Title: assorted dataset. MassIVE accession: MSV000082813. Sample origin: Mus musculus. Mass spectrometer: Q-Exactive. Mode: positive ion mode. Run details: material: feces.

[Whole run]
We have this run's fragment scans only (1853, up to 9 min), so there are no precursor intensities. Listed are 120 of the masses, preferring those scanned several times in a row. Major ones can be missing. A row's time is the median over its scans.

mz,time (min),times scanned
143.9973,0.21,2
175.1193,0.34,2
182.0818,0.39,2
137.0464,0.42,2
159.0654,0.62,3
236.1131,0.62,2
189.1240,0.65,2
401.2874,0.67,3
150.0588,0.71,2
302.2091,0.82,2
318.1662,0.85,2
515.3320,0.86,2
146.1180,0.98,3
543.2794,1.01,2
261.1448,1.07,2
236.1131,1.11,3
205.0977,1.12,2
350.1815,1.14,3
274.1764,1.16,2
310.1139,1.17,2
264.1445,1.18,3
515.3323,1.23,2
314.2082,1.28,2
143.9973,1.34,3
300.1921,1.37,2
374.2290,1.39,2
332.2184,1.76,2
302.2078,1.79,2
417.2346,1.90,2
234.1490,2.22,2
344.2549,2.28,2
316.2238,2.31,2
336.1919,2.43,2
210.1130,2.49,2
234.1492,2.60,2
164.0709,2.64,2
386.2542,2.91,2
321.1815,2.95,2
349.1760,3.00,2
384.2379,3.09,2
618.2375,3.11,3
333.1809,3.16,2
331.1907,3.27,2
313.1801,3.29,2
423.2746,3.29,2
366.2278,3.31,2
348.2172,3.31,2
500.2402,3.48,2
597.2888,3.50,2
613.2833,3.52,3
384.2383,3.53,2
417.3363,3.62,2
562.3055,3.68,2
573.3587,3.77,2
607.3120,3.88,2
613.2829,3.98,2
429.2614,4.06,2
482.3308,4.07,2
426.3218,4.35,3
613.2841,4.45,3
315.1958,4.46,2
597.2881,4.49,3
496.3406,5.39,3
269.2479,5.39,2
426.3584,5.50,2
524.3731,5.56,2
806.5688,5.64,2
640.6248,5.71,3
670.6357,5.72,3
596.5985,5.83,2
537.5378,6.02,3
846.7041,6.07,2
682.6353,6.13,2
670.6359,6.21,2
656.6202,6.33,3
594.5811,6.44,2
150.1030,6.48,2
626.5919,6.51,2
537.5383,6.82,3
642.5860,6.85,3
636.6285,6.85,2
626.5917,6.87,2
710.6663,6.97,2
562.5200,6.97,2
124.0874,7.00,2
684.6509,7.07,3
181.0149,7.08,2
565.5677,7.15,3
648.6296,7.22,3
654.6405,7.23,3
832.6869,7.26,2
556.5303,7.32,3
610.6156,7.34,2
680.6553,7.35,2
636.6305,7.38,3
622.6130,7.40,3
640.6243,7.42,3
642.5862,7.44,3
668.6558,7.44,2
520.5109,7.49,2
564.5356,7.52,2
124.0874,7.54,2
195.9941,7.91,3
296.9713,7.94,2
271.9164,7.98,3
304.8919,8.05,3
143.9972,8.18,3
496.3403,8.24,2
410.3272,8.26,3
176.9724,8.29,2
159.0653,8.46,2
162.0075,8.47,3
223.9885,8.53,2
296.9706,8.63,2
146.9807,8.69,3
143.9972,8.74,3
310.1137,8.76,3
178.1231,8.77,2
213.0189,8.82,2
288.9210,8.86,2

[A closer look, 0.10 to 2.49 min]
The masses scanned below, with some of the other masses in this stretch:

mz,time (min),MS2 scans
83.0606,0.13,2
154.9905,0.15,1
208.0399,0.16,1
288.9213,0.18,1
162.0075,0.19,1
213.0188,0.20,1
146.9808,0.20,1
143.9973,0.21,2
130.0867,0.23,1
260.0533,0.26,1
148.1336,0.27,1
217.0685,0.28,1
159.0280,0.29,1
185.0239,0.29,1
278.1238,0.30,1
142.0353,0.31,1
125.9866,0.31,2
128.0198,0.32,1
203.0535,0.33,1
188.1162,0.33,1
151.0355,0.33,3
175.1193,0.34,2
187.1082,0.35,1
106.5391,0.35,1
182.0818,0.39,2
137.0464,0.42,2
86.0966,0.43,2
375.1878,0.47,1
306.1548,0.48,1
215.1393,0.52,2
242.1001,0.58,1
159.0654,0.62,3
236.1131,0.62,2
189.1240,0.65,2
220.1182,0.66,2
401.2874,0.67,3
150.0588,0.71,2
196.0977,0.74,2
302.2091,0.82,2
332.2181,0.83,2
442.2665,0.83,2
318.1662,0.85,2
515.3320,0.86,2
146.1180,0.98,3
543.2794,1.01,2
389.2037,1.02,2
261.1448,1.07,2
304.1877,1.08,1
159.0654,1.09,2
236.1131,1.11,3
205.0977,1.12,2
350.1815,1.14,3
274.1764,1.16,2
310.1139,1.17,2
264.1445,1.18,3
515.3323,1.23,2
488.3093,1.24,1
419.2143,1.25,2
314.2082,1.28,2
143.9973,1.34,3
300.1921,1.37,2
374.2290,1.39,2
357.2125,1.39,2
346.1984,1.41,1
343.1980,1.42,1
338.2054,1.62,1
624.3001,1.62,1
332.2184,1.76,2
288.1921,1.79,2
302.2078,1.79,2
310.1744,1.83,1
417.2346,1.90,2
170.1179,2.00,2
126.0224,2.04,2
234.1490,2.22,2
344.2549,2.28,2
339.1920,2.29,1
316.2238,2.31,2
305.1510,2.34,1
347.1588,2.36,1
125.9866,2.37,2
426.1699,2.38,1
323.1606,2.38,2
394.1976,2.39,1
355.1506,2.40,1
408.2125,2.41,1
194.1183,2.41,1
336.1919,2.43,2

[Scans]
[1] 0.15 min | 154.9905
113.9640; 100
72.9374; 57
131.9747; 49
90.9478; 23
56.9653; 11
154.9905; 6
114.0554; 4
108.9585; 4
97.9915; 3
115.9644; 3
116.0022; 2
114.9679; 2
Reads as inorganic or metal-containing ion. Confidence 0.80.

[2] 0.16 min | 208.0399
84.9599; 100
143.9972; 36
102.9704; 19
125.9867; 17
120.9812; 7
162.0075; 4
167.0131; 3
Probably not a sample metabolite as such: calcium adduct ion, CaC7H10N3O2+. Confidence 0.80.

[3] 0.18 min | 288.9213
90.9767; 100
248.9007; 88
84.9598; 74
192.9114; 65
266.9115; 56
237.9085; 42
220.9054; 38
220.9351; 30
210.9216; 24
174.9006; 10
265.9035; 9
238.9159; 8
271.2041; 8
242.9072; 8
Reads as inorganic or metal-containing ion. Confidence 0.80.

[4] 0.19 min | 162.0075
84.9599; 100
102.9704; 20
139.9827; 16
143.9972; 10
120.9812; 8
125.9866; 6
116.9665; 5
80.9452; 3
Reads as inorganic or metal-containing ion. Confidence 0.80.

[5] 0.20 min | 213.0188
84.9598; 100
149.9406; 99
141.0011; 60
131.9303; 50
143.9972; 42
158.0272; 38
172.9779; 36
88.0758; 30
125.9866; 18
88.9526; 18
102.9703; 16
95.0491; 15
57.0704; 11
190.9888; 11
Reads as inorganic or metal-containing ion. Confidence 0.80.

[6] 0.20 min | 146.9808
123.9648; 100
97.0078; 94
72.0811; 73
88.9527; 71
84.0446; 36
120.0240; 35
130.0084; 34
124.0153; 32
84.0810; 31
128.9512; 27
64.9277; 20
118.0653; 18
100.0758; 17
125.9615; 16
No annotation.

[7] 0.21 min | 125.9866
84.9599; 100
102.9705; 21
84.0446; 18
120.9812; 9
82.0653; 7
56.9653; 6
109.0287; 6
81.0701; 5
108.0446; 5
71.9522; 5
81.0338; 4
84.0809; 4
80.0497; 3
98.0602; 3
Probably not a sample metabolite as such: calcium adduct ion, CaC3H4NO2+. Confidence 0.65.

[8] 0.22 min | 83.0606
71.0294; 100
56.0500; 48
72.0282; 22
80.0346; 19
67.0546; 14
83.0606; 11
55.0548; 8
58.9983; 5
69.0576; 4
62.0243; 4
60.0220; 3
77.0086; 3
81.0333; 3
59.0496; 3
Composition C4H7N2+; not identified further. This scan alone may not settle the call. Some main peaks are unassigned, so the spectrum may be mixed.

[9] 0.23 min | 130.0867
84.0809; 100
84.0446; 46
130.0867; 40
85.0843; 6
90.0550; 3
Tentatively Pipecolic acid, O=C(O)C1CCCCN1 (C6H11NO2, [M+H]+). Confidence 0.70.
Peak formulas, by exact mass: 84.0446 C4H6NO+ (loss of C2H6O); 84.0809 C5H10N+ (loss of CH2O2); 130.0867 precursor
Chance of each structure for C6H11NO2 [M+H]+: Pipecolic acid, O=C(O)C1CCCCN1: 0.70; not listed: 0.30

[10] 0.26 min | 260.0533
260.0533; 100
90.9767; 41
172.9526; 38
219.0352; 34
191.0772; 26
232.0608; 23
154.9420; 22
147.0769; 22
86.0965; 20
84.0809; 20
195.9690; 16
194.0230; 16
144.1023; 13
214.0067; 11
Ion formula probably C6H15NO8P+. The call may need more than this one scan. Some main peaks are unassigned, so the spectrum may be mixed.

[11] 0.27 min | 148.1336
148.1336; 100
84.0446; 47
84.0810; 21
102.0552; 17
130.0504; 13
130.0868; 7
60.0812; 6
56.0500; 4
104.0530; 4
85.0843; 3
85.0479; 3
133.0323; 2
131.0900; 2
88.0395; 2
Ion formula probably C7H18NO2+. The call may need more than this one scan.

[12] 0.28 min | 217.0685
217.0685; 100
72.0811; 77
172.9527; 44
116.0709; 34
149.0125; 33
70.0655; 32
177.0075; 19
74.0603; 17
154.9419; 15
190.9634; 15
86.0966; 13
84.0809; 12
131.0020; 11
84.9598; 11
Low-mass fragments fit 74.0603 C3H8NO+, 70.0655 C4H8N+. Often a marker: 70.0655 (proline immonium); isomers are possible.

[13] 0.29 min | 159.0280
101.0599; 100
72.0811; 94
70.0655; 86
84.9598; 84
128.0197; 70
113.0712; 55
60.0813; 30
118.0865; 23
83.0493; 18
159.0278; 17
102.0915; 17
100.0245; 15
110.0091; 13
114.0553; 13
Ion formula probably C5H4N4NaO+. This ion alone may not settle the call. Some main peaks are unassigned, so the spectrum may be mixed.

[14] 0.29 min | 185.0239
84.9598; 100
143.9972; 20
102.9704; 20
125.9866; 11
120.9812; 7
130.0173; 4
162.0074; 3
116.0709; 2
Probably not a sample metabolite as such: calcium adduct ion, CaC5H9N2O3+. Confidence 0.93.

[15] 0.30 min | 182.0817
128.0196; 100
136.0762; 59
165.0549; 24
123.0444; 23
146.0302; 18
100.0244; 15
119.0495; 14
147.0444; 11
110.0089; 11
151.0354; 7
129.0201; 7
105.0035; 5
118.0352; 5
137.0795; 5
Likely Tyrosine, NC(Cc1ccc(O)cc1)C(=O)O (C9H11NO3, [M+H]+). Some main peaks are unassigned, so the spectrum may be mixed.

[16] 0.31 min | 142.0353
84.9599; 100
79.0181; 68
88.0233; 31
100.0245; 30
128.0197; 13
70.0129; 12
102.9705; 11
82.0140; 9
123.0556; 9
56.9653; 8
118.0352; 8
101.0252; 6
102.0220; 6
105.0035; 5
Precursor loses C2H2O to 100.0245.

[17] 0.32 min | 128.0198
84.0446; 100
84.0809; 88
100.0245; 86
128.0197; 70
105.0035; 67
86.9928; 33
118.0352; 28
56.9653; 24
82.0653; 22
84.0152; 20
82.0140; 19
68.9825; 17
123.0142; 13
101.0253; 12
Probably not a sample metabolite as such: magnesium adduct ion, MgC3H6NO3+. Confidence 0.86.

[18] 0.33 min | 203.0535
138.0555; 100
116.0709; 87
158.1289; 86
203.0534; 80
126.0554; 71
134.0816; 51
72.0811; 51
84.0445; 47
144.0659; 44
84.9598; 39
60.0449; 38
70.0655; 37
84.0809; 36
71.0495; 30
Low-mass fragments fit 138.0555 C7H8NO2+, 126.0554 C6H8NO2+, 84.0445 C4H6NO+, 71.0495 C4H7O+, 60.0449 C2H6NO+. Often a marker: 84.0445 (glutamate or glutamine fragment); isomers are possible.

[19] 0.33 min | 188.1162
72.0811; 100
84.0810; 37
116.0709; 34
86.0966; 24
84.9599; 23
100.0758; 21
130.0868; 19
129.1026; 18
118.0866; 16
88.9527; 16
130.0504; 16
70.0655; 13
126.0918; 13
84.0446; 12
Low-mass fragments fit 130.0868 C6H12NO2+, 130.0504 C5H8NO3+, 129.1026 C6H13N2O+, 126.0918 C7H12NO+, 118.0866 C5H12NO2+, 116.0709 C5H10NO2+, 86.0966 C5H12N+, 84.0810 C5H10N+, 72.0811 C4H10N+, 70.0655 C4H8N+. Often a marker: 86.0966 (leucine or isoleucine immonium), 84.0810 (lysine or pipecolate immonium); isomers are possible.

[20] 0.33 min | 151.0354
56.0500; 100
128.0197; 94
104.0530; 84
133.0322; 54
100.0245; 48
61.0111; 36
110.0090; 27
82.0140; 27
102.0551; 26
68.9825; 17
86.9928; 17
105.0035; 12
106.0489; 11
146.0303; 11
Probably not a sample metabolite as such: magnesium adduct ion, MgC5H7N2O2+. This scan alone may not settle the call. Confidence 0.77.

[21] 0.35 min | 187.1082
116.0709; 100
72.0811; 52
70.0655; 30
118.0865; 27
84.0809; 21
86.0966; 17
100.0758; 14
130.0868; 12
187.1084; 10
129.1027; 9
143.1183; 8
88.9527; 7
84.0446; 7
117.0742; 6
[M+H]+ of C8H14N2O3; probably Alanyl-proline, CC(N)C(=O)N1CCCC1C(=O)O or a near isomer. Confidence 0.72.
Peak formulas, by exact mass: 70.0655 C4H8N+; 72.0811 C4H10N+; 84.0446 C4H6NO+; 84.0809 C5H10N+; 86.0966 C5H12N+; 100.0758 C5H10NO+ (loss of C3H5NO2); 116.0709 C5H10NO2+ (loss of C3H5NO); 118.0865 C5H12NO2+ (loss of C3H3NO); 129.1027 C6H13N2O+ (loss of C2H2O2); 130.0868 C6H12NO2+ (loss of C2H3NO); 143.1183 C7H15N2O+ (loss of CO2); 187.1084 precursor

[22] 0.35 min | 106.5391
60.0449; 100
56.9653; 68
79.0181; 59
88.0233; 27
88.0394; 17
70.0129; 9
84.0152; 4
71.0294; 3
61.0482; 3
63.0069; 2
Not annotated.

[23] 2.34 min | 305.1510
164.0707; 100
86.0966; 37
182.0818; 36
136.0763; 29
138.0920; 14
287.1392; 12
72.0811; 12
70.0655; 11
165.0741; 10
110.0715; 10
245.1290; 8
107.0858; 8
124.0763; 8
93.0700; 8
Ion formula probably C16H21N2O4+. This scan alone may not settle the call. Confidence 0.89.
Peak formulas, by exact mass: 70.0655 C4H8N+; 72.0811 C4H10N+; 86.0966 C5H12N+; 93.0700 C7H9+; 107.0858 C8H11+; 124.0763 C7H10NO+; 136.0763 C8H10NO+; 138.0920 C8H12NO+; 164.0707 C9H10NO2+; 182.0818 C9H12NO3+; 245.1290 C14H17N2O2+ (loss of C2H4O2); 287.1392 C16H19N2O3+ (loss of H2O)

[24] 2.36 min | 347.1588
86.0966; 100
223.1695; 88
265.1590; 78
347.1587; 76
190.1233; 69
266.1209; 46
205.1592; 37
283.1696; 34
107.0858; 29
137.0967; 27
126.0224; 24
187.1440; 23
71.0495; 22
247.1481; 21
Low-mass fragments fit 137.0967 C9H13O+, 107.0858 C8H11+, 86.0966 C5H12N+, 71.0495 C4H7O+. Often a marker: 86.0966 (leucine or isoleucine immonium); isomers are possible.

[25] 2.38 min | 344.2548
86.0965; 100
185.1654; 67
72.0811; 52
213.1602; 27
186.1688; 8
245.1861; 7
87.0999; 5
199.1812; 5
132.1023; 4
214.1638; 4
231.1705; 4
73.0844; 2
C17H34N3O4+; most likely C17H33N3O4 as [M+H]+. No structure assigned. Confidence 0.99.
Peak formulas, by exact mass: 72.0811 C4H10N+; 86.0965 C5H12N+; 132.1023 C6H14NO2+; 185.1654 C10H21N2O+; 199.1812 C11H23N2O+; 213.1602 C11H21N2O2+; 245.1861 C12H25N2O3+ (loss of C5H9NO)
Chance of each structure for C17H33N3O4 [M+H]+: Val-Ile-Ile, CCC(C)C(NC(=O)C(NC(=O)C(N)C(C)C)C(C)CC)C(=O)O: 0.06; Val-Ile-Leu, CCC(C)C(NC(=O)C(N)C(C)C)C(=O)NC(CC(C)C)C(=O)O: 0.04; Val-Leu-Ile, CCC(C)C(NC(=O)C(CC(C)C)NC(=O)C(N)C(C)C)C(=O)O: 0.03; not listed: 0.87

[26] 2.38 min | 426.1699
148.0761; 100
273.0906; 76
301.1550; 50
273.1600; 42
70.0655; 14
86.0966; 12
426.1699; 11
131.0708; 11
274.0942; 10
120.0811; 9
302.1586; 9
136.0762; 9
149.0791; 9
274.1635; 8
Candidate ion formulas, none certain: C19H28N3O6S+, score 0.65. The first would be C19H27N3O6S as [M+H]+. Under C19H28N3O6S+: peaks explained: 301.1550 C17H21N2O3+, 273.1600 C16H21N2O2+, 273.0906 C11H17N2O4S+, 148.0761 C9H10NO+, 136.0762 C8H10NO+, 131.0708 C6H11O3+, 120.0811 C8H10N+, 86.0966 C5H12N+, 70.0655 C4H8N+.

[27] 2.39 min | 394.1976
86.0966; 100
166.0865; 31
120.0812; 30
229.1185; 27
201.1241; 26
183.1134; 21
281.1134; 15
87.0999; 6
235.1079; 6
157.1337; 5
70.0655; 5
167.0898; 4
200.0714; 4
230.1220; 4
C19H28N3O6+; most likely C19H27N3O6 as [M+H]+. No structure assigned. Confidence 1.00.
Peak formulas, by exact mass: 70.0655 C4H8N+; 86.0966 C5H12N+; 120.0812 C8H10N+; 157.1337 C8H17N2O+; 166.0865 C9H12NO2+; 183.1134 C9H15N2O2+; 201.1241 C9H17N2O3+; 229.1185 C10H17N2O4+; 235.1079 C12H15N2O3+; 281.1134 C13H17N2O5+

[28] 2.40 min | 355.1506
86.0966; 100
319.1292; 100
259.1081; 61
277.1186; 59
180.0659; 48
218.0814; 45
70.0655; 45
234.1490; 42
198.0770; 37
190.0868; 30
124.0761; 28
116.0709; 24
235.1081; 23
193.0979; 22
C16H23N2O7+; most likely C16H22N2O7 as [M+H]+. No structure assigned. Confidence 0.85.
Peak formulas, by exact mass: 70.0655 C4H8N+; 86.0966 C5H12N+; 116.0709 C5H10NO2+; 124.0761 C7H10NO+; 180.0659 C9H10NO3+; 190.0868 C11H12NO2+; 193.0979 C10H13N2O2+; 198.0770 C9H12NO4+; 218.0814 C12H12NO3+; 234.1490 C14H20NO2+; 235.1081 C12H15N2O3+; 259.1081 C14H15N2O3+; 277.1186 C14H17N2O4+ (loss of C2H6O3); 319.1292 C16H19N2O5+ (loss of 2 H2O)

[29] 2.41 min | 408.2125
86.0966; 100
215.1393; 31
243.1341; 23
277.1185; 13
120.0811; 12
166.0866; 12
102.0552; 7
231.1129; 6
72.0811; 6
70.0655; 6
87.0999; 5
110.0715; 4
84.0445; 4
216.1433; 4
Tentatively Ile-Glu-Phe, CCC(C)C(N)C(=O)NC(CCC(=O)O)C(=O)NC(Cc1ccccc1)C(=O)O or a related isomer (C20H29N3O6, [M+H]+). Confidence 0.52.
Peak formulas, by exact mass: 70.0655 C4H8N+; 72.0811 C4H10N+; 86.0966 C5H12N+; 102.0552 C4H8NO2+; 110.0715 C5H8N3+; 120.0811 C8H10N+; 166.0866 C9H12NO2+; 215.1393 C10H19N2O3+; 231.1129 C13H15N2O2+; 243.1341 C11H19N2O4+; 277.1185 C14H17N2O4+
Chance of each structure for C20H29N3O6 [M+H]+: Ile-Glu-Phe, CCC(C)C(N)C(=O)NC(CCC(=O)O)C(=O)NC(Cc1ccccc1)C(=O)O: 0.34; Leu-Glu-Phe, CC(C)CC(N)C(=O)NC(CCC(=O)O)C(=O)NC(Cc1ccccc1)C(=O)O: 0.09; Glu-Ile-Phe, CCC(C)C(NC(=O)C(N)CCC(=O)O)C(=O)NC(Cc1ccccc1)C(=O)O: 0.04; not listed: 0.53

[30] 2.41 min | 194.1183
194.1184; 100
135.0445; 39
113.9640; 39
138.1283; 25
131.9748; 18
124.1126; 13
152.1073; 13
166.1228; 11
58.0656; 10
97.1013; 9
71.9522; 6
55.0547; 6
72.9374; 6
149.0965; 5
Ion formula probably C11H16NO2+. Confidence 0.54.
Peak formulas, by exact mass: 55.0547 C4H7+; 58.0656 C3H8N+; 97.1013 C7H13+ (loss of C4H3NO2); 124.1126 C8H14N+ (loss of C3H2O2); 135.0445 C8H7O2+ (loss of C3H9N); 138.1283 C9H16N+ (loss of C2O2); 149.0965 C10H13O+ (loss of CH3NO); 152.1073 C9H14NO+ (loss of C2H2O); 166.1228 C10H16NO+ (loss of CO); 194.1184 precursor

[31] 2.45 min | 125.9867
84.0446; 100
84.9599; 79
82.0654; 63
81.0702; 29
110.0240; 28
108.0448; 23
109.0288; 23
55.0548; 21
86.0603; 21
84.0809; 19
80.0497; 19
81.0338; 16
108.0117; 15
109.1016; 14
Unknown.

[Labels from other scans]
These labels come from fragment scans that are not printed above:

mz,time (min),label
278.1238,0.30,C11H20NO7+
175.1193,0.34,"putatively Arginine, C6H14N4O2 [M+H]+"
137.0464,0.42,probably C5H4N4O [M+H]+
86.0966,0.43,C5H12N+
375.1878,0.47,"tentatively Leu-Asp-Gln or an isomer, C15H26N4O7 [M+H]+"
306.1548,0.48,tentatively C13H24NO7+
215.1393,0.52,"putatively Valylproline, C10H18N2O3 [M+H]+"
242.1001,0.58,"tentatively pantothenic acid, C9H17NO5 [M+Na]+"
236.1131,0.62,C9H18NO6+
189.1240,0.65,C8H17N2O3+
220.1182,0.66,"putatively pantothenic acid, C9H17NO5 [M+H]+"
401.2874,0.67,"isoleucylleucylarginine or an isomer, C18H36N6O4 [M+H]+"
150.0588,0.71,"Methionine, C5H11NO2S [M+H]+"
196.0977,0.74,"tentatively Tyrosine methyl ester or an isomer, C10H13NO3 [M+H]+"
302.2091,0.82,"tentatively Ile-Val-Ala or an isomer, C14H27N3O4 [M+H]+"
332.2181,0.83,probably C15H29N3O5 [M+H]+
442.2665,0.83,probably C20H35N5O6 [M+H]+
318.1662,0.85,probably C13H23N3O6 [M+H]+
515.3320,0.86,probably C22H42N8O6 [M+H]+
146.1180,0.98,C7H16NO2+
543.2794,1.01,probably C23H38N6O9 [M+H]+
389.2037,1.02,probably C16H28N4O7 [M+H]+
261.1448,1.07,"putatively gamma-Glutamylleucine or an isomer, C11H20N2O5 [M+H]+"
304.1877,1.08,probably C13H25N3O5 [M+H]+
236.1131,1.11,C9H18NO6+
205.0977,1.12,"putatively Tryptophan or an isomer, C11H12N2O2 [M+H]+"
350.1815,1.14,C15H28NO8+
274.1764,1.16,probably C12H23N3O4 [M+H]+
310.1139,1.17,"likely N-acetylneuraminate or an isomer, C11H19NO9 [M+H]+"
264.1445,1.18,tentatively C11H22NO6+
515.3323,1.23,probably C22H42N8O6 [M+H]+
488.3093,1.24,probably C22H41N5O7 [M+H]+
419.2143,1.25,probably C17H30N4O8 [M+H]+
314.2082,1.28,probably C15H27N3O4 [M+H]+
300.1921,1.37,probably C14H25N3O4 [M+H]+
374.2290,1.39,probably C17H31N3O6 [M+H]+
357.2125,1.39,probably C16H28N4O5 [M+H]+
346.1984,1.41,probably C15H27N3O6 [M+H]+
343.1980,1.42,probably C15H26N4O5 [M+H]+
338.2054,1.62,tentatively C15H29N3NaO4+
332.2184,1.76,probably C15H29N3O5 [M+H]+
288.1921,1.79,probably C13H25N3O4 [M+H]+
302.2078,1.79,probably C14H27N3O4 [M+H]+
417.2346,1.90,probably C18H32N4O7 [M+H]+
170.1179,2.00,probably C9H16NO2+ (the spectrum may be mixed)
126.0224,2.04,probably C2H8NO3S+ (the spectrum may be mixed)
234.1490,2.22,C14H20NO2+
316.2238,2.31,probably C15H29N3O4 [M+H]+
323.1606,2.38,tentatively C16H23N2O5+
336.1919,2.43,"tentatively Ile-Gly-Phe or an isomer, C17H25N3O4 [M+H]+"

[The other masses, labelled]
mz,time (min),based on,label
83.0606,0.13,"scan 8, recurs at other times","probably C4H7N2+ (the spectrum may be mixed) (perhaps background, or a peak's tail)"
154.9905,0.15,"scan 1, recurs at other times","probably an inorganic or metal-containing ion (perhaps background, or a peak's tail)"
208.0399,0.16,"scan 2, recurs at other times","probably a calcium adduct ion (perhaps background, or a peak's tail)"
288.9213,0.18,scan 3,probably an inorganic or metal-containing ion
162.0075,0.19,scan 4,probably an inorganic or metal-containing ion
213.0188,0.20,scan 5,probably an inorganic or metal-containing ion
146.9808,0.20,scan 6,unknown
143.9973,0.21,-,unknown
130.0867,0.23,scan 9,"tentatively Pipecolic acid, C6H11NO2 [M+H]+"
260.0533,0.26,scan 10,tentatively C6H15NO8P+ (the spectrum may be mixed)
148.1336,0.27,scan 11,tentatively C7H18NO2+
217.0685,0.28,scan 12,unknown
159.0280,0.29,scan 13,tentatively C5H4N4NaO+ (the spectrum may be mixed)
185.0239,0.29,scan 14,probably a calcium adduct ion
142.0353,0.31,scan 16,unknown
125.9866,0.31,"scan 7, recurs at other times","probably a calcium adduct ion (perhaps background, or a peak's tail)"
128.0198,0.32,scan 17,probably a magnesium adduct ion
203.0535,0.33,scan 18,unknown
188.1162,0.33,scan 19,unknown
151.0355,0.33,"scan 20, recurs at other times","probably a magnesium adduct ion (perhaps background, or a peak's tail)"
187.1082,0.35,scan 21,"likely Alanyl-proline or an isomer, C8H14N2O3 [M+H]+"
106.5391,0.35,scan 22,unknown
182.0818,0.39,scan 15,"likely Tyrosine, C9H11NO3 [M+H]+ (the spectrum may be mixed)"
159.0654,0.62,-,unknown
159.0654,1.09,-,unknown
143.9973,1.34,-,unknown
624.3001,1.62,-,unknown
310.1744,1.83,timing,probably [M+Na]+ of the molecule that gives 288.1921 (C13H25N3O4)
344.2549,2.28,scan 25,probably C17H33N3O4 [M+H]+
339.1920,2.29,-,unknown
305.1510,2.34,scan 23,tentatively C16H21N2O4+
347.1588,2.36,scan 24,unknown
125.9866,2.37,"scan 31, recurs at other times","unknown (perhaps background, or a peak's tail)"
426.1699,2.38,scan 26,unknown
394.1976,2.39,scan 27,probably C19H27N3O6 [M+H]+
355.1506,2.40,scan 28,probably C16H22N2O7 [M+H]+
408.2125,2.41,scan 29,"tentatively Ile-Glu-Phe or an isomer, C20H29N3O6 [M+H]+"
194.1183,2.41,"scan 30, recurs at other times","tentatively C11H16NO2+ (perhaps background, or a peak's tail)"

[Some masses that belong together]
- At 1.79 min, 2 masses probably come from one molecule, C13H25N3O4: 288.1921 [M+H]+ and 310.1744 [M+Na]+.